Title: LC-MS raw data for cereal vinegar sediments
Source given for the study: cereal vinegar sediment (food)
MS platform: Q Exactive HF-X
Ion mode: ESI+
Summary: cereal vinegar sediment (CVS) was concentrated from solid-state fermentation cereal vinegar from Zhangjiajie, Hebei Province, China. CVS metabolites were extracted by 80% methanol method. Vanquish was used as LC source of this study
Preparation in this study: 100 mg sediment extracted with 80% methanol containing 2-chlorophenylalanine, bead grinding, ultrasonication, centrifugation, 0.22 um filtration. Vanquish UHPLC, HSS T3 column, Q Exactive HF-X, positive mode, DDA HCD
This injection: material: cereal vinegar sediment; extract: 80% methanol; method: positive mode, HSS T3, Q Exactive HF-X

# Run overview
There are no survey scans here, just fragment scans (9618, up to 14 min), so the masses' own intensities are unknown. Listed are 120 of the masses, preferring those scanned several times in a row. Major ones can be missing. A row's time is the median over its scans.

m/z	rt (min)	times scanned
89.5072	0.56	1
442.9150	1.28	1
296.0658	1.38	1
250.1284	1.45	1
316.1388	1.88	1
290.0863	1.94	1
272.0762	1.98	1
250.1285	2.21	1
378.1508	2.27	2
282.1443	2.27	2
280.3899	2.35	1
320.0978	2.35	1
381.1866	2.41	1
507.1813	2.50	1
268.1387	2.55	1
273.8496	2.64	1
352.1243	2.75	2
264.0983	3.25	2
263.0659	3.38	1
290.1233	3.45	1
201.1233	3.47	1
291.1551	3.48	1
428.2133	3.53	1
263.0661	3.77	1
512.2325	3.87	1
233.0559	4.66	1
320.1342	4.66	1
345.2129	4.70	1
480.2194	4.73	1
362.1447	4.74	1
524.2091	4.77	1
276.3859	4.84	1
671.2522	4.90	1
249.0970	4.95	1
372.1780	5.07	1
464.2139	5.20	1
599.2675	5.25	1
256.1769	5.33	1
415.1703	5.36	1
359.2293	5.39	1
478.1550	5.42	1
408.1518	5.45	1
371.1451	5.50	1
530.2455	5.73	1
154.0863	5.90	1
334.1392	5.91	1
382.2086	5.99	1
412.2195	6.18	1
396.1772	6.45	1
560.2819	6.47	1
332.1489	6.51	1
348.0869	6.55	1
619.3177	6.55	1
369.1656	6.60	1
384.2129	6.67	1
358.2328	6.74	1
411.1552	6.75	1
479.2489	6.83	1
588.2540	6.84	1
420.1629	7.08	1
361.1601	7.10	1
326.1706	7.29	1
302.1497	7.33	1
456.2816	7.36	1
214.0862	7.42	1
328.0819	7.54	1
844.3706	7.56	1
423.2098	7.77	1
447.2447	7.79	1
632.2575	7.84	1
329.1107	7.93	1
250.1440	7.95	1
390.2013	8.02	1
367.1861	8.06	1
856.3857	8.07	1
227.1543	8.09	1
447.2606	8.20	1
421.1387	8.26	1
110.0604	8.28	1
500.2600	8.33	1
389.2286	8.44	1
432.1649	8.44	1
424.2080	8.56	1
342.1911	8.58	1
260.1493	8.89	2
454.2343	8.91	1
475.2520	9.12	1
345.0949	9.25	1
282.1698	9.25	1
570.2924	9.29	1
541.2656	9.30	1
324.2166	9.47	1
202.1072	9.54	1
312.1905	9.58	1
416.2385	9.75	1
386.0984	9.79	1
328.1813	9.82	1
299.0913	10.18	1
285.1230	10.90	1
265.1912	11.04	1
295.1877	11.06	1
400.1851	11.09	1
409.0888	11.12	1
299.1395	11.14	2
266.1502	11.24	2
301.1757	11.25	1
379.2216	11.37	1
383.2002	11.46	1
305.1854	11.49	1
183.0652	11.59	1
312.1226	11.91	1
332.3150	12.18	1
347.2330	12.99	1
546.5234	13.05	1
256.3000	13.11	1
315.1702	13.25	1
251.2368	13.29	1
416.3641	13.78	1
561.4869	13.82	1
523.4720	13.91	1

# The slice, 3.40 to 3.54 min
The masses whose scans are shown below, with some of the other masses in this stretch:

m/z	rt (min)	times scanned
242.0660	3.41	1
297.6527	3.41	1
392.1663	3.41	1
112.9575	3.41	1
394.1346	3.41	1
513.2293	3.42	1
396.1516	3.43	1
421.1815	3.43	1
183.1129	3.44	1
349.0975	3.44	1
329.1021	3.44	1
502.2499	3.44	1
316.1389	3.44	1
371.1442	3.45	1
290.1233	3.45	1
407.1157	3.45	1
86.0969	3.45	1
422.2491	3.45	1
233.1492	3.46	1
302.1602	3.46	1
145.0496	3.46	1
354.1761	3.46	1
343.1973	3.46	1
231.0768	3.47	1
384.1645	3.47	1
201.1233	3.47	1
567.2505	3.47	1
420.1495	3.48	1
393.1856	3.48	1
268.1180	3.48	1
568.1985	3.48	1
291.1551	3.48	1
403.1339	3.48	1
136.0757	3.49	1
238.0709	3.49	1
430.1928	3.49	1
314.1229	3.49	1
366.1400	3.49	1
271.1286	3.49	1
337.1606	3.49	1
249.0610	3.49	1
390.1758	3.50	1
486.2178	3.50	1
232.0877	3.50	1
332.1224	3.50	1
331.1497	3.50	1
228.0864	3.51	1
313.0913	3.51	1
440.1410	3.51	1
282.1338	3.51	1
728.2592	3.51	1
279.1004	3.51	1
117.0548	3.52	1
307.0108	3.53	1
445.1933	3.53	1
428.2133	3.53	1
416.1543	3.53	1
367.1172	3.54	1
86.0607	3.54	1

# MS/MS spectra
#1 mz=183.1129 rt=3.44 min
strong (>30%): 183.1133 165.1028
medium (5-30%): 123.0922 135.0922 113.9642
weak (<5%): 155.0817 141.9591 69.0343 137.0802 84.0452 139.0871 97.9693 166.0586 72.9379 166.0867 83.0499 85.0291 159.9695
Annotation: The ion is C9H15N2O2+. Estimated probability 0.97.
Peak assignments:
- 183.1133 C9H15N2O2+ precursor
- 165.1028 C9H13N2O+ loss of H2O
- 155.0817 C7H11N2O2+ loss of C2H4
- 139.0871 C7H11N2O+ loss of C2H4O
- 135.0922 C8H11N2+ loss of CH4O2
- 123.0922 C7H11N2+ loss of C2H4O2
- 84.0452 C4H6NO+ loss of C5H9NO
- 69.0343 C4H5O+ loss of C5H10N2O

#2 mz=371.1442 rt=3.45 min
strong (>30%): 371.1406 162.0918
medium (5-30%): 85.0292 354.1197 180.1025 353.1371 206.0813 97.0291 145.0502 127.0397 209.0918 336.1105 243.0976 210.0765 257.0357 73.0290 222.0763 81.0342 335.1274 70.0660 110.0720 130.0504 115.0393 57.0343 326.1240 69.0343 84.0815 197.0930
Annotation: Neutral losses: NH3 to 354.1197, CH3NO to 326.1240, C6H10O5 to 209.0918. Formula candidates: C16H23N2O8+ 0.87. If right, neutral C16H22N2O8, [M+H]+. Assuming C16H23N2O8+: fragment formulas: 354.1197 C16H20NO8+, 353.1371 C16H21N2O7+, 336.1105 C16H18NO7+, 326.1240 C15H20NO7+, 222.0763 C11H12NO4+, 210.0765 C10H12NO4+, 206.0813 C11H12NO3+, 197.0930 C9H13N2O3+, 180.1025 C10H14NO2+, 162.0918 C10H12NO+, 145.0502 C6H9O4+, 130.0504 C5H8NO3+, 127.0397 C6H7O3+, 115.0393 C5H7O3+, 97.0291 C5H5O2+, 85.0292 C4H5O2+, 84.0815 C5H10N+, 81.0342 C5H5O+, 73.0290 C3H5O2+, 70.0660 C4H8N+, 69.0343 C4H5O+, 57.0343 C3H5O+.

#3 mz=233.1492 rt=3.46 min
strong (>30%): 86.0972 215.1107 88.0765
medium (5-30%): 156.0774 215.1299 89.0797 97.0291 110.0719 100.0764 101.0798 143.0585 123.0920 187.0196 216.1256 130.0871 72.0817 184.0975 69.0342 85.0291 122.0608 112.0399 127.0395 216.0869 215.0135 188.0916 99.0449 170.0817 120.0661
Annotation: The ion is C10H21N2O4+. Estimated probability 0.91. Likely class: Carboxylic acids and derivatives.
Peak assignments:
- 184.0975 C9H14NO3+
- 170.0817 C8H12NO3+
- 130.0871 C6H12NO2+ loss of C4H9NO2
- 127.0395 C6H7O3+
- 123.0920 C7H11N2+
- 122.0608 C7H8NO+
- 120.0661 C4H10NO3+ loss of C6H11NO
- 112.0399 C5H6NO2+
- 100.0764 C5H10NO+ loss of C5H11NO3
- 99.0449 C5H7O2+ loss of C5H14N2O2
- 97.0291 C5H5O2+
- 88.0765 C4H10NO+ loss of C6H11NO3
- 86.0972 C5H12N+ loss of C5H9NO4
- 85.0291 C4H5O2+ loss of C6H16N2O2
- 72.0817 C4H10N+ loss of C6H11NO4
- 69.0342 C4H5O+ loss of C6H16N2O3

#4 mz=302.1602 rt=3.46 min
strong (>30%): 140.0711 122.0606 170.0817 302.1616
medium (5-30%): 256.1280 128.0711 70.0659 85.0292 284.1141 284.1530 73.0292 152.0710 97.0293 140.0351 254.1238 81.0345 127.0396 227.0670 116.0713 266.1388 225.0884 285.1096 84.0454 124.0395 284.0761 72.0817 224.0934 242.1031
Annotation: C14H24NO6+; most likely C14H23NO6 as [M+H]+. No structure assigned. Estimated probability 0.82.
Peak assignments:
- 302.1616 C14H24NO6+ precursor
- 242.1031 C11H16NO5+ loss of C3H8O
- 224.0934 C11H14NO4+
- 170.0817 C8H12NO3+ loss of C6H12O3
- 152.0710 C8H10NO2+ loss of C6H14O4
- 140.0711 C7H10NO2+ loss of C7H14O4
- 140.0351 C6H6NO3+ loss of C8H18O3
- 128.0711 C6H10NO2+ loss of C8H14O4
- 127.0396 C6H7O3+ loss of C8H17NO3
- 124.0395 C6H6NO2+ loss of C8H18O4
- 122.0606 C7H8NO+ loss of C7H16O5
- 116.0713 C5H10NO2+ loss of C9H14O4
- 97.0293 C5H5O2+
- 85.0292 C4H5O2+
- 84.0454 C4H6NO+
- 81.0345 C5H5O+
- 73.0292 C3H5O2+
- 72.0817 C4H10N+
- 70.0659 C4H8N+

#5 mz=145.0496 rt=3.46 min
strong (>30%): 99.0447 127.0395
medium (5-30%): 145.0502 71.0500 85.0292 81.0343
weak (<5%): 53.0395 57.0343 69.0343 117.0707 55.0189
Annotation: The ion is C6H9O4+. Estimated probability 1.00.
Peak assignments:
- 145.0502 C6H9O4+ precursor
- 127.0395 C6H7O3+ loss of H2O
- 99.0447 C5H7O2+ loss of CH2O2
- 85.0292 C4H5O2+ loss of C2H4O2
- 81.0343 C5H5O+ loss of CH2O2 + H2O
- 71.0500 C4H7O+ loss of C2H2O3
- 53.0395 C4H5+ loss of C2H4O4

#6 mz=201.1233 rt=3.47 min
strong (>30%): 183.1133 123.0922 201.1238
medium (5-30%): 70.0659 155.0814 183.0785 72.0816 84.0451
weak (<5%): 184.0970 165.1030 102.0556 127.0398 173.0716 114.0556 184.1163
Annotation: The ion is C9H17N2O3+. Estimated probability 1.00.
Peak assignments:
- 201.1238 C9H17N2O3+ precursor
- 184.0970 C9H14NO3+ loss of NH3
- 183.1133 C9H15N2O2+ loss of H2O
- 155.0814 C7H11N2O2+ loss of C2H6O
- 123.0922 C7H11N2+ loss of C2H6O3
- 84.0451 C4H6NO+ loss of C5H11NO2
- 72.0816 C4H10N+ loss of C5H7NO3
- 70.0659 C4H8N+ loss of C5H9NO3

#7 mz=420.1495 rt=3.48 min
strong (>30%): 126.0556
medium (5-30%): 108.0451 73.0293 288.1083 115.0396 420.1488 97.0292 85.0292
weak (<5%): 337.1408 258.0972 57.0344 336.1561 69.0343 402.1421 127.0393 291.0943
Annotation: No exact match. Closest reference: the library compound, Cc1occc(=O)c1OC1OC(COC2OCC(O)(CO)C2O)C(O)C(O)C1O ([M+H]+ 421.1341), shifted by -0.9840 (+HN -O). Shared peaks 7, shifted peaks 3. Likely C17H25NO11, observed as [M+H]+. The scaffold is a hypothesis.
Peak assignments:
- 420.1488 C17H26NO11+ precursor
- 288.1083 C12H18NO7+ loss of C5H8O4
- 127.0393 C6H7O3+
- 126.0556 C6H8NO2+
- 115.0396 C5H7O3+
- 108.0451 C6H6NO+
- 97.0292 C5H5O2+
- 85.0292 C4H5O2+
- 69.0343 C4H5O+
- 57.0344 C3H5O+

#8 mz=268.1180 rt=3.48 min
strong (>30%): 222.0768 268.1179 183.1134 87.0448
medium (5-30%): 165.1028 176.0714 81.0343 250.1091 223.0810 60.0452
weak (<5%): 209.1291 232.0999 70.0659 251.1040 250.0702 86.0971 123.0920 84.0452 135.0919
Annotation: Ion formula probably C13H18NO5+. Estimated probability 0.72.
Peak assignments:
- 268.1179 C13H18NO5+ precursor
- 250.1091 C13H16NO4+ loss of H2O
- 222.0768 C11H12NO4+ loss of C2H6O
- 176.0714 C10H10NO2+ loss of C3H8O3
- 87.0448 C4H7O2+ loss of C9H11NO3
- 81.0343 C5H5O+ loss of C8H13NO4
- 60.0452 C2H6NO+

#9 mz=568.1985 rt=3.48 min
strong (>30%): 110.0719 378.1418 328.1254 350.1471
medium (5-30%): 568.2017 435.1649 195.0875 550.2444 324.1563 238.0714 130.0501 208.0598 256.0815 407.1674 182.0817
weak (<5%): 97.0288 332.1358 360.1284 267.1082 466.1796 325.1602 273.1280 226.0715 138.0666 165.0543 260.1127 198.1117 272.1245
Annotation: Low-mass fragments fit 130.0501 C5H8NO3+, 110.0719 C5H8N3+.

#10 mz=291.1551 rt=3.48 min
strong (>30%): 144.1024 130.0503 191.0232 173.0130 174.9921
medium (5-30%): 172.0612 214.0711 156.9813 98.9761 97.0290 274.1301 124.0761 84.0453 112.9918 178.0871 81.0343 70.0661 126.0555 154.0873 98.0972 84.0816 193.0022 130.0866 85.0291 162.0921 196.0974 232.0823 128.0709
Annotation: The ion is C12H23N2O6+. Estimated probability 0.97. Likely class: Carboxylic acids and derivatives.
Peak assignments:
- 274.1301 C12H20NO6+ loss of NH3
- 232.0823 C9H14NO6+ loss of C3H9N
- 214.0711 C9H12NO5+
- 196.0974 C10H14NO3+
- 178.0871 C10H12NO2+
- 172.0612 C7H10NO4+ loss of C5H13NO2
- 162.0921 C10H12NO+
- 154.0873 C8H12NO2+ loss of C4H11NO4
- 144.1024 C7H14NO2+ loss of C5H9NO4
- 130.0866 C6H12NO2+ loss of C6H11NO4
- 130.0503 C5H8NO3+ loss of C7H15NO3
- 128.0709 C6H10NO2+ loss of C6H13NO4
- 126.0555 C6H8NO2+ loss of C6H15NO4
- 124.0761 C7H10NO+ loss of C5H13NO5
- 98.0972 C6H12N+ loss of C6H11NO6
- 97.0290 C5H5O2+ loss of C7H18N2O4
- 85.0291 C4H5O2+
- 84.0816 C5H10N+
- 84.0453 C4H6NO+
- 81.0343 C5H5O+
- 70.0661 C4H8N+

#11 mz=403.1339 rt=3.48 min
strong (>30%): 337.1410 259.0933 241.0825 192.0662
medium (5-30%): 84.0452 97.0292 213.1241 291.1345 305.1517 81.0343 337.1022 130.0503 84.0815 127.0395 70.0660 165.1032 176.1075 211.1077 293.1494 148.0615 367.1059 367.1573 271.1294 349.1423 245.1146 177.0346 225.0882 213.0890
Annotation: Neutral losses: C6H10O5 to 241.0825. Low-mass fragments fit 165.1032 C9H13N2O+, 148.0615 C5H10NO4+, 130.0503 C5H8NO3+, 127.0395 C6H7O3+, 97.0292 C5H5O2+, 84.0815 C5H10N+, 84.0452 C4H6NO+, 81.0343 C5H5O+, 70.0660 C4H8N+. Formula candidates: C16H23N2O10+ 0.42.

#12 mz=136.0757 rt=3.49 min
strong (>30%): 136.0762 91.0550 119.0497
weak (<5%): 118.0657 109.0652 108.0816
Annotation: The ion is C8H10NO+. Possibly formed in the source. Estimated probability 1.00.
Peak assignments:
- 136.0762 C8H10NO+ precursor
- 119.0497 C8H7O+ loss of NH3
- 118.0657 C8H8N+ loss of H2O
- 109.0652 C7H9O+ loss of HCN
- 91.0550 C7H7+ loss of CH3NO

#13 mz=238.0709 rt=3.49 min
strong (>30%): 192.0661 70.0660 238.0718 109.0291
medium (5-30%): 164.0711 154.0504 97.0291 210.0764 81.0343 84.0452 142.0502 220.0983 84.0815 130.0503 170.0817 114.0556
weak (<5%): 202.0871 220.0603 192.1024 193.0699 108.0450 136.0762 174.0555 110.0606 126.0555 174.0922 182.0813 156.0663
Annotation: The ion is C11H12NO5+. Estimated probability 1.00.
Peak assignments:
- 238.0718 C11H12NO5+ precursor
- 210.0764 C10H12NO4+ loss of CO
- 192.0661 C10H10NO3+ loss of CH2O2
- 164.0711 C9H10NO2+ loss of C2H2O3
- 154.0504 C7H8NO3+ loss of C4H4O2
- 142.0502 C6H8NO3+ loss of C5H4O2
- 130.0503 C5H8NO3+ loss of C6H4O2
- 114.0556 C5H8NO2+ loss of C6H4O3
- 109.0291 C6H5O2+ loss of C5H7NO3
- 97.0291 C5H5O2+ loss of C6H7NO3
- 84.0452 C4H6NO+ loss of C7H6O4
- 81.0343 C5H5O+ loss of C6H7NO4
- 70.0660 C4H8N+ loss of C7H4O5

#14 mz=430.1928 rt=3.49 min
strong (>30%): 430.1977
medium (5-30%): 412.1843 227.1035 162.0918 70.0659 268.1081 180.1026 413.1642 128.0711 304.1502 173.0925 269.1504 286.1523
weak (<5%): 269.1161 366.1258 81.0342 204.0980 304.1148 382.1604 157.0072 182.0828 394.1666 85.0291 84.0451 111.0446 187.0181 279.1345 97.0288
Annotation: Ion formula probably C17H28N5O8+. Estimated probability 0.56.
Peak assignments:
- 430.1977 C17H28N5O8+ precursor
- 412.1843 C17H26N5O7+ loss of H2O
- 304.1148 C11H18N3O7+ loss of C6H10N2O
- 286.1523 C11H20N5O4+ loss of C6H8O4
- 279.1345 C14H19N2O4+ loss of C3H9N3O4
- 269.1504 C13H21N2O4+ loss of C4H7N3O4
- 227.1035 C10H15N2O4+
- 204.0980 C7H14N3O4+
- 182.0828 C9H12NO3+
- 180.1026 C10H14NO2+
- 173.0925 C7H13N2O3+
- 162.0918 C10H12NO+
- 128.0711 C6H10NO2+
- 111.0446 C6H7O2+
- 97.0288 C5H5O2+
- 85.0291 C4H5O2+
- 84.0451 C4H6NO+
- 81.0342 C5H5O+
- 70.0659 C4H8N+

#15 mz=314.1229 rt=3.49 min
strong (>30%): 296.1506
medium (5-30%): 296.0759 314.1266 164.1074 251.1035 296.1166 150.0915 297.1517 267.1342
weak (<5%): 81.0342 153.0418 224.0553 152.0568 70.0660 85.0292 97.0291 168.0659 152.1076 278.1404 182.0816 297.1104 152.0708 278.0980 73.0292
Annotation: The ion is C14H20NO7+. This ion alone may not settle the call. Much of the strong signal is not assigned to this ion.

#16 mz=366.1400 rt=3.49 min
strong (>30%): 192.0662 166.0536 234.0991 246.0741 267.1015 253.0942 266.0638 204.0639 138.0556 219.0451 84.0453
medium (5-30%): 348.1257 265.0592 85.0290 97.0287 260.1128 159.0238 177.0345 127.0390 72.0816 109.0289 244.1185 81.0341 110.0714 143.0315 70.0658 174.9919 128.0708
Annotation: Neutral losses: C5H8O4 to 234.0991. Low-mass fragments fit 138.0556 C7H8NO2+, 110.0714 C5H8N3+, 109.0289 C6H5O2+, 97.0287 C5H5O2+, 85.0290 C4H5O2+, 84.0453 C4H6NO+, 81.0341 C5H5O+, 72.0816 C4H10N+, 70.0658 C4H8N+. Formula candidates: C15H20N5O6+ 0.13.

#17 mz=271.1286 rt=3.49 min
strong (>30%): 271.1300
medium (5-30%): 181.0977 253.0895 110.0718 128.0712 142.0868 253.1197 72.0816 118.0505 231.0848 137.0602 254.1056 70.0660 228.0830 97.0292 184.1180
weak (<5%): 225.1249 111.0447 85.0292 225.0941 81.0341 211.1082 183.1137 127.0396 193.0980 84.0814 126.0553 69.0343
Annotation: Ion formula probably C12H19N2O5+. Estimated probability 0.56.
Peak assignments:
- 271.1300 C12H19N2O5+ precursor
- 253.1197 C12H17N2O4+ loss of H2O
- 225.1249 C11H17N2O3+ loss of CH2O2
- 211.1082 C10H15N2O3+ loss of C2H4O2
- 193.0980 C10H13N2O2+ loss of C2H6O3
- 183.1137 C9H15N2O2+ loss of C3H4O3
- 181.0977 C9H13N2O2+ loss of C3H6O3
- 142.0868 C7H12NO2+ loss of C5H7NO3
- 137.0602 C8H9O2+ loss of C4H10N2O3
- 128.0712 C6H10NO2+ loss of C6H9NO3
- 127.0396 C6H7O3+ loss of C6H12N2O2
- 126.0553 C6H8NO2+ loss of C6H11NO3
- 118.0505 C4H8NO3+ loss of C8H11NO2
- 111.0447 C6H7O2+ loss of C6H12N2O3
- 97.0292 C5H5O2+ loss of C7H14N2O3
- 85.0292 C4H5O2+ loss of C8H14N2O3
- 84.0814 C5H10N+ loss of C7H9NO5
- 81.0341 C5H5O+ loss of C7H14N2O4
- 72.0816 C4H10N+ loss of C8H9NO5
- 70.0660 C4H8N+
- 69.0343 C4H5O+

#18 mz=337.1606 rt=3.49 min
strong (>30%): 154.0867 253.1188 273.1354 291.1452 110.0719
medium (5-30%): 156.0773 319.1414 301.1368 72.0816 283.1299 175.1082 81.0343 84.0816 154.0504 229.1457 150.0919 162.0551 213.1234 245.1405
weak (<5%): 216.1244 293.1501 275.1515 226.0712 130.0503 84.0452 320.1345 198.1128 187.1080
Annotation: C13H25N2O8+; most likely C13H24N2O8 as [M+H]+. No structure assigned.

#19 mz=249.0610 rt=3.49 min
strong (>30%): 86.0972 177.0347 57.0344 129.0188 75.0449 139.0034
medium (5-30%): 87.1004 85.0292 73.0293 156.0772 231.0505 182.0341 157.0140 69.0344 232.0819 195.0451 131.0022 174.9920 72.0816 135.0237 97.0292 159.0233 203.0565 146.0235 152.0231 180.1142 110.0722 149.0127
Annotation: Neutral losses: H2O to 231.0505, CH2O2 to 203.0565, C6H8O6 to 73.0293. Low-mass fragments fit 157.0140 C6H5O5+, 156.0772 C6H10N3O2+, 129.0188 C5H5O4+, 97.0292 C5H5O2+, 85.0292 C4H5O2+, 75.0449 C3H7O2+, 73.0293 C3H5O2+, 69.0344 C4H5O+, 57.0344 C3H5O+.

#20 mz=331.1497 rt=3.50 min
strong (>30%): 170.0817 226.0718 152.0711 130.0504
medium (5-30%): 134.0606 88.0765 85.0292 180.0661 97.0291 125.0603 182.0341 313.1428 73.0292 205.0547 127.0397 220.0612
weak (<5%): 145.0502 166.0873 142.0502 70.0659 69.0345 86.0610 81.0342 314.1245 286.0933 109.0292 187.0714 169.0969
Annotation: The ion is C14H23N2O7+. Estimated probability 0.98.
Peak assignments:
- 226.0718 C10H12NO5+ loss of C4H11NO2
- 220.0612 C11H10NO4+
- 180.0661 C9H10NO3+ loss of C5H13NO4
- 170.0817 C8H12NO3+ loss of C6H11NO4
- 166.0873 C9H12NO2+ loss of C5H11NO5
- 152.0711 C8H10NO2+ loss of C6H13NO5
- 145.0502 C6H9O4+ loss of C8H14N2O3
- 142.0502 C6H8NO3+ loss of C8H15NO4
- 134.0606 C8H8NO+ loss of C6H15NO6
- 130.0504 C5H8NO3+
- 127.0397 C6H7O3+
- 125.0603 C7H9O2+
- 97.0291 C5H5O2+
- 88.0765 C4H10NO+
- 85.0292 C4H5O2+
- 73.0292 C3H5O2+
- 70.0659 C4H8N+
- 69.0345 C4H5O+

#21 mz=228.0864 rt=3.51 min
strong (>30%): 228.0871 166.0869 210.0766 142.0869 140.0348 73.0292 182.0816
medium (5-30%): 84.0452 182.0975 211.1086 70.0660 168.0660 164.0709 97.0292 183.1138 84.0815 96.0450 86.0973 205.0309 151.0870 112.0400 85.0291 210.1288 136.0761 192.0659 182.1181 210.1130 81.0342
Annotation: The ion is C10H14NO5+. Estimated probability 1.00.
Peak assignments:
- 228.0871 C10H14NO5+ precursor
- 210.0766 C10H12NO4+ loss of H2O
- 192.0659 C10H10NO3+ loss of 2 H2O
- 182.0816 C9H12NO3+ loss of CH2O2
- 168.0660 C8H10NO3+ loss of C2H4O2
- 166.0869 C9H12NO2+ loss of CH2O3
- 164.0709 C9H10NO2+ loss of CH2O2 + H2O
- 142.0869 C7H12NO2+ loss of C3H2O3
- 140.0348 C6H6NO3+ loss of C4H8O2
- 136.0761 C8H10NO+ loss of C2H4O4
- 112.0400 C5H6NO2+ loss of C5H8O3
- 97.0292 C5H5O2+ loss of C5H9NO3
- 96.0450 C5H6NO+ loss of C5H8O4
- 85.0291 C4H5O2+ loss of C6H9NO3
- 84.0815 C5H10N+ loss of C5H4O5
- 84.0452 C4H6NO+ loss of C6H8O4
- 81.0342 C5H5O+ loss of C5H9NO4
- 73.0292 C3H5O2+ loss of C7H9NO3
- 70.0660 C4H8N+ loss of C6H6O5

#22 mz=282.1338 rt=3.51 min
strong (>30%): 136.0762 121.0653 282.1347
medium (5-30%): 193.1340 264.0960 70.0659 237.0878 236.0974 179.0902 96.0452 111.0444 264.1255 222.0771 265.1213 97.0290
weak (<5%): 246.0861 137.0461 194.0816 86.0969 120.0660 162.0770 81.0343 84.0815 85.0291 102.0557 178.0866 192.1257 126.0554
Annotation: The ion is C14H20NO5+. Estimated probability 1.00.
Peak assignments:
- 282.1347 C14H20NO5+ precursor
- 222.0771 C11H12NO4+ loss of C3H8O
- 194.0816 C10H12NO3+ loss of C4H8O2
- 162.0770 C6H12NO4+ loss of C8H8O
- 137.0461 C4H9O5+ loss of C10H11N
- 136.0762 C8H10NO+ loss of C6H10O4
- 121.0653 C8H9O+ loss of C6H11NO4
- 120.0660 C4H10NO3+ loss of C10H10O2
- 111.0444 C6H7O2+ loss of C8H13NO3
- 97.0290 C5H5O2+ loss of C9H15NO3
- 96.0452 C5H6NO+ loss of C9H14O4
- 86.0969 C5H12N+ loss of C9H8O5
- 85.0291 C4H5O2+ loss of C10H15NO3
- 84.0815 C5H10N+ loss of C9H10O5
- 81.0343 C5H5O+
- 70.0659 C4H8N+

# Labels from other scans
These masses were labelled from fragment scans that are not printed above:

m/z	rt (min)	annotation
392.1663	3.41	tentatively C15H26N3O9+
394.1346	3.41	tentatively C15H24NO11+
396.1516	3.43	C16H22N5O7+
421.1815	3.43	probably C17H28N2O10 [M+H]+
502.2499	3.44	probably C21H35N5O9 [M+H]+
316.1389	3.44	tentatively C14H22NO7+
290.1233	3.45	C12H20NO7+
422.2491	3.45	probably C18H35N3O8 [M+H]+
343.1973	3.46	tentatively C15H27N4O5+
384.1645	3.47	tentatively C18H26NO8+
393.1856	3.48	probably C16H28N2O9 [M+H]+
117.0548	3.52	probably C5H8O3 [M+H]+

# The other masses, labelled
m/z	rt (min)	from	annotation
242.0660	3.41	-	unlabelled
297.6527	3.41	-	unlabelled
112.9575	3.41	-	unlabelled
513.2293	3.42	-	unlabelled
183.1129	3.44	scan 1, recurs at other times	C9H15N2O2+ (perhaps background, or a peak's tail)
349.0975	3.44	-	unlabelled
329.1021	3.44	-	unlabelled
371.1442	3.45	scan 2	unlabelled
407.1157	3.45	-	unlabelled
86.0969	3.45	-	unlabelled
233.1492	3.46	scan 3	C10H21N2O4+
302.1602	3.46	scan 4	probably C14H23NO6 [M+H]+
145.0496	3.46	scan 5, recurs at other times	C6H9O4+ (perhaps background, or a peak's tail)
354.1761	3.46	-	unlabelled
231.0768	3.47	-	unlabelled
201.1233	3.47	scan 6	C9H17N2O3+
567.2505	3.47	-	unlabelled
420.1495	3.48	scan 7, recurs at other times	probably C17H25NO11 [M+H]+ (perhaps background, or a peak's tail)
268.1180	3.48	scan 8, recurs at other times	tentatively C13H18NO5+ (perhaps background, or a peak's tail)
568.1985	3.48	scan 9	unlabelled
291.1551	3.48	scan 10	C12H23N2O6+
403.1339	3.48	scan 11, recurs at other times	unlabelled (perhaps background, or a peak's tail)
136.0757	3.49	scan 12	C8H10NO+
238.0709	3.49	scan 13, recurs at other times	C11H12NO5+ (perhaps background, or a peak's tail)
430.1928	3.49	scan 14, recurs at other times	tentatively C17H28N5O8+ (perhaps background, or a peak's tail)
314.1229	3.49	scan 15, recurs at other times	probably C14H20NO7+ (the spectrum may be mixed) (perhaps background, or a peak's tail)
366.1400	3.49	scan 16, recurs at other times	unlabelled (perhaps background, or a peak's tail)
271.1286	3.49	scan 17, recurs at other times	tentatively C12H19N2O5+ (perhaps background, or a peak's tail)
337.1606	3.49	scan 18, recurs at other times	probably C13H24N2O8 [M+H]+ (perhaps background, or a peak's tail)
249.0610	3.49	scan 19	unlabelled
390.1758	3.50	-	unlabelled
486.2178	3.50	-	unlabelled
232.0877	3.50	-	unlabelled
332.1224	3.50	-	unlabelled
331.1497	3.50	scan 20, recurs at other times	C14H23N2O7+ (perhaps background, or a peak's tail)
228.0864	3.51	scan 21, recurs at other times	C10H14NO5+ (perhaps background, or a peak's tail)
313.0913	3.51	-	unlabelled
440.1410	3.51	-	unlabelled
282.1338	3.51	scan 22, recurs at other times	C14H20NO5+ (perhaps background, or a peak's tail)
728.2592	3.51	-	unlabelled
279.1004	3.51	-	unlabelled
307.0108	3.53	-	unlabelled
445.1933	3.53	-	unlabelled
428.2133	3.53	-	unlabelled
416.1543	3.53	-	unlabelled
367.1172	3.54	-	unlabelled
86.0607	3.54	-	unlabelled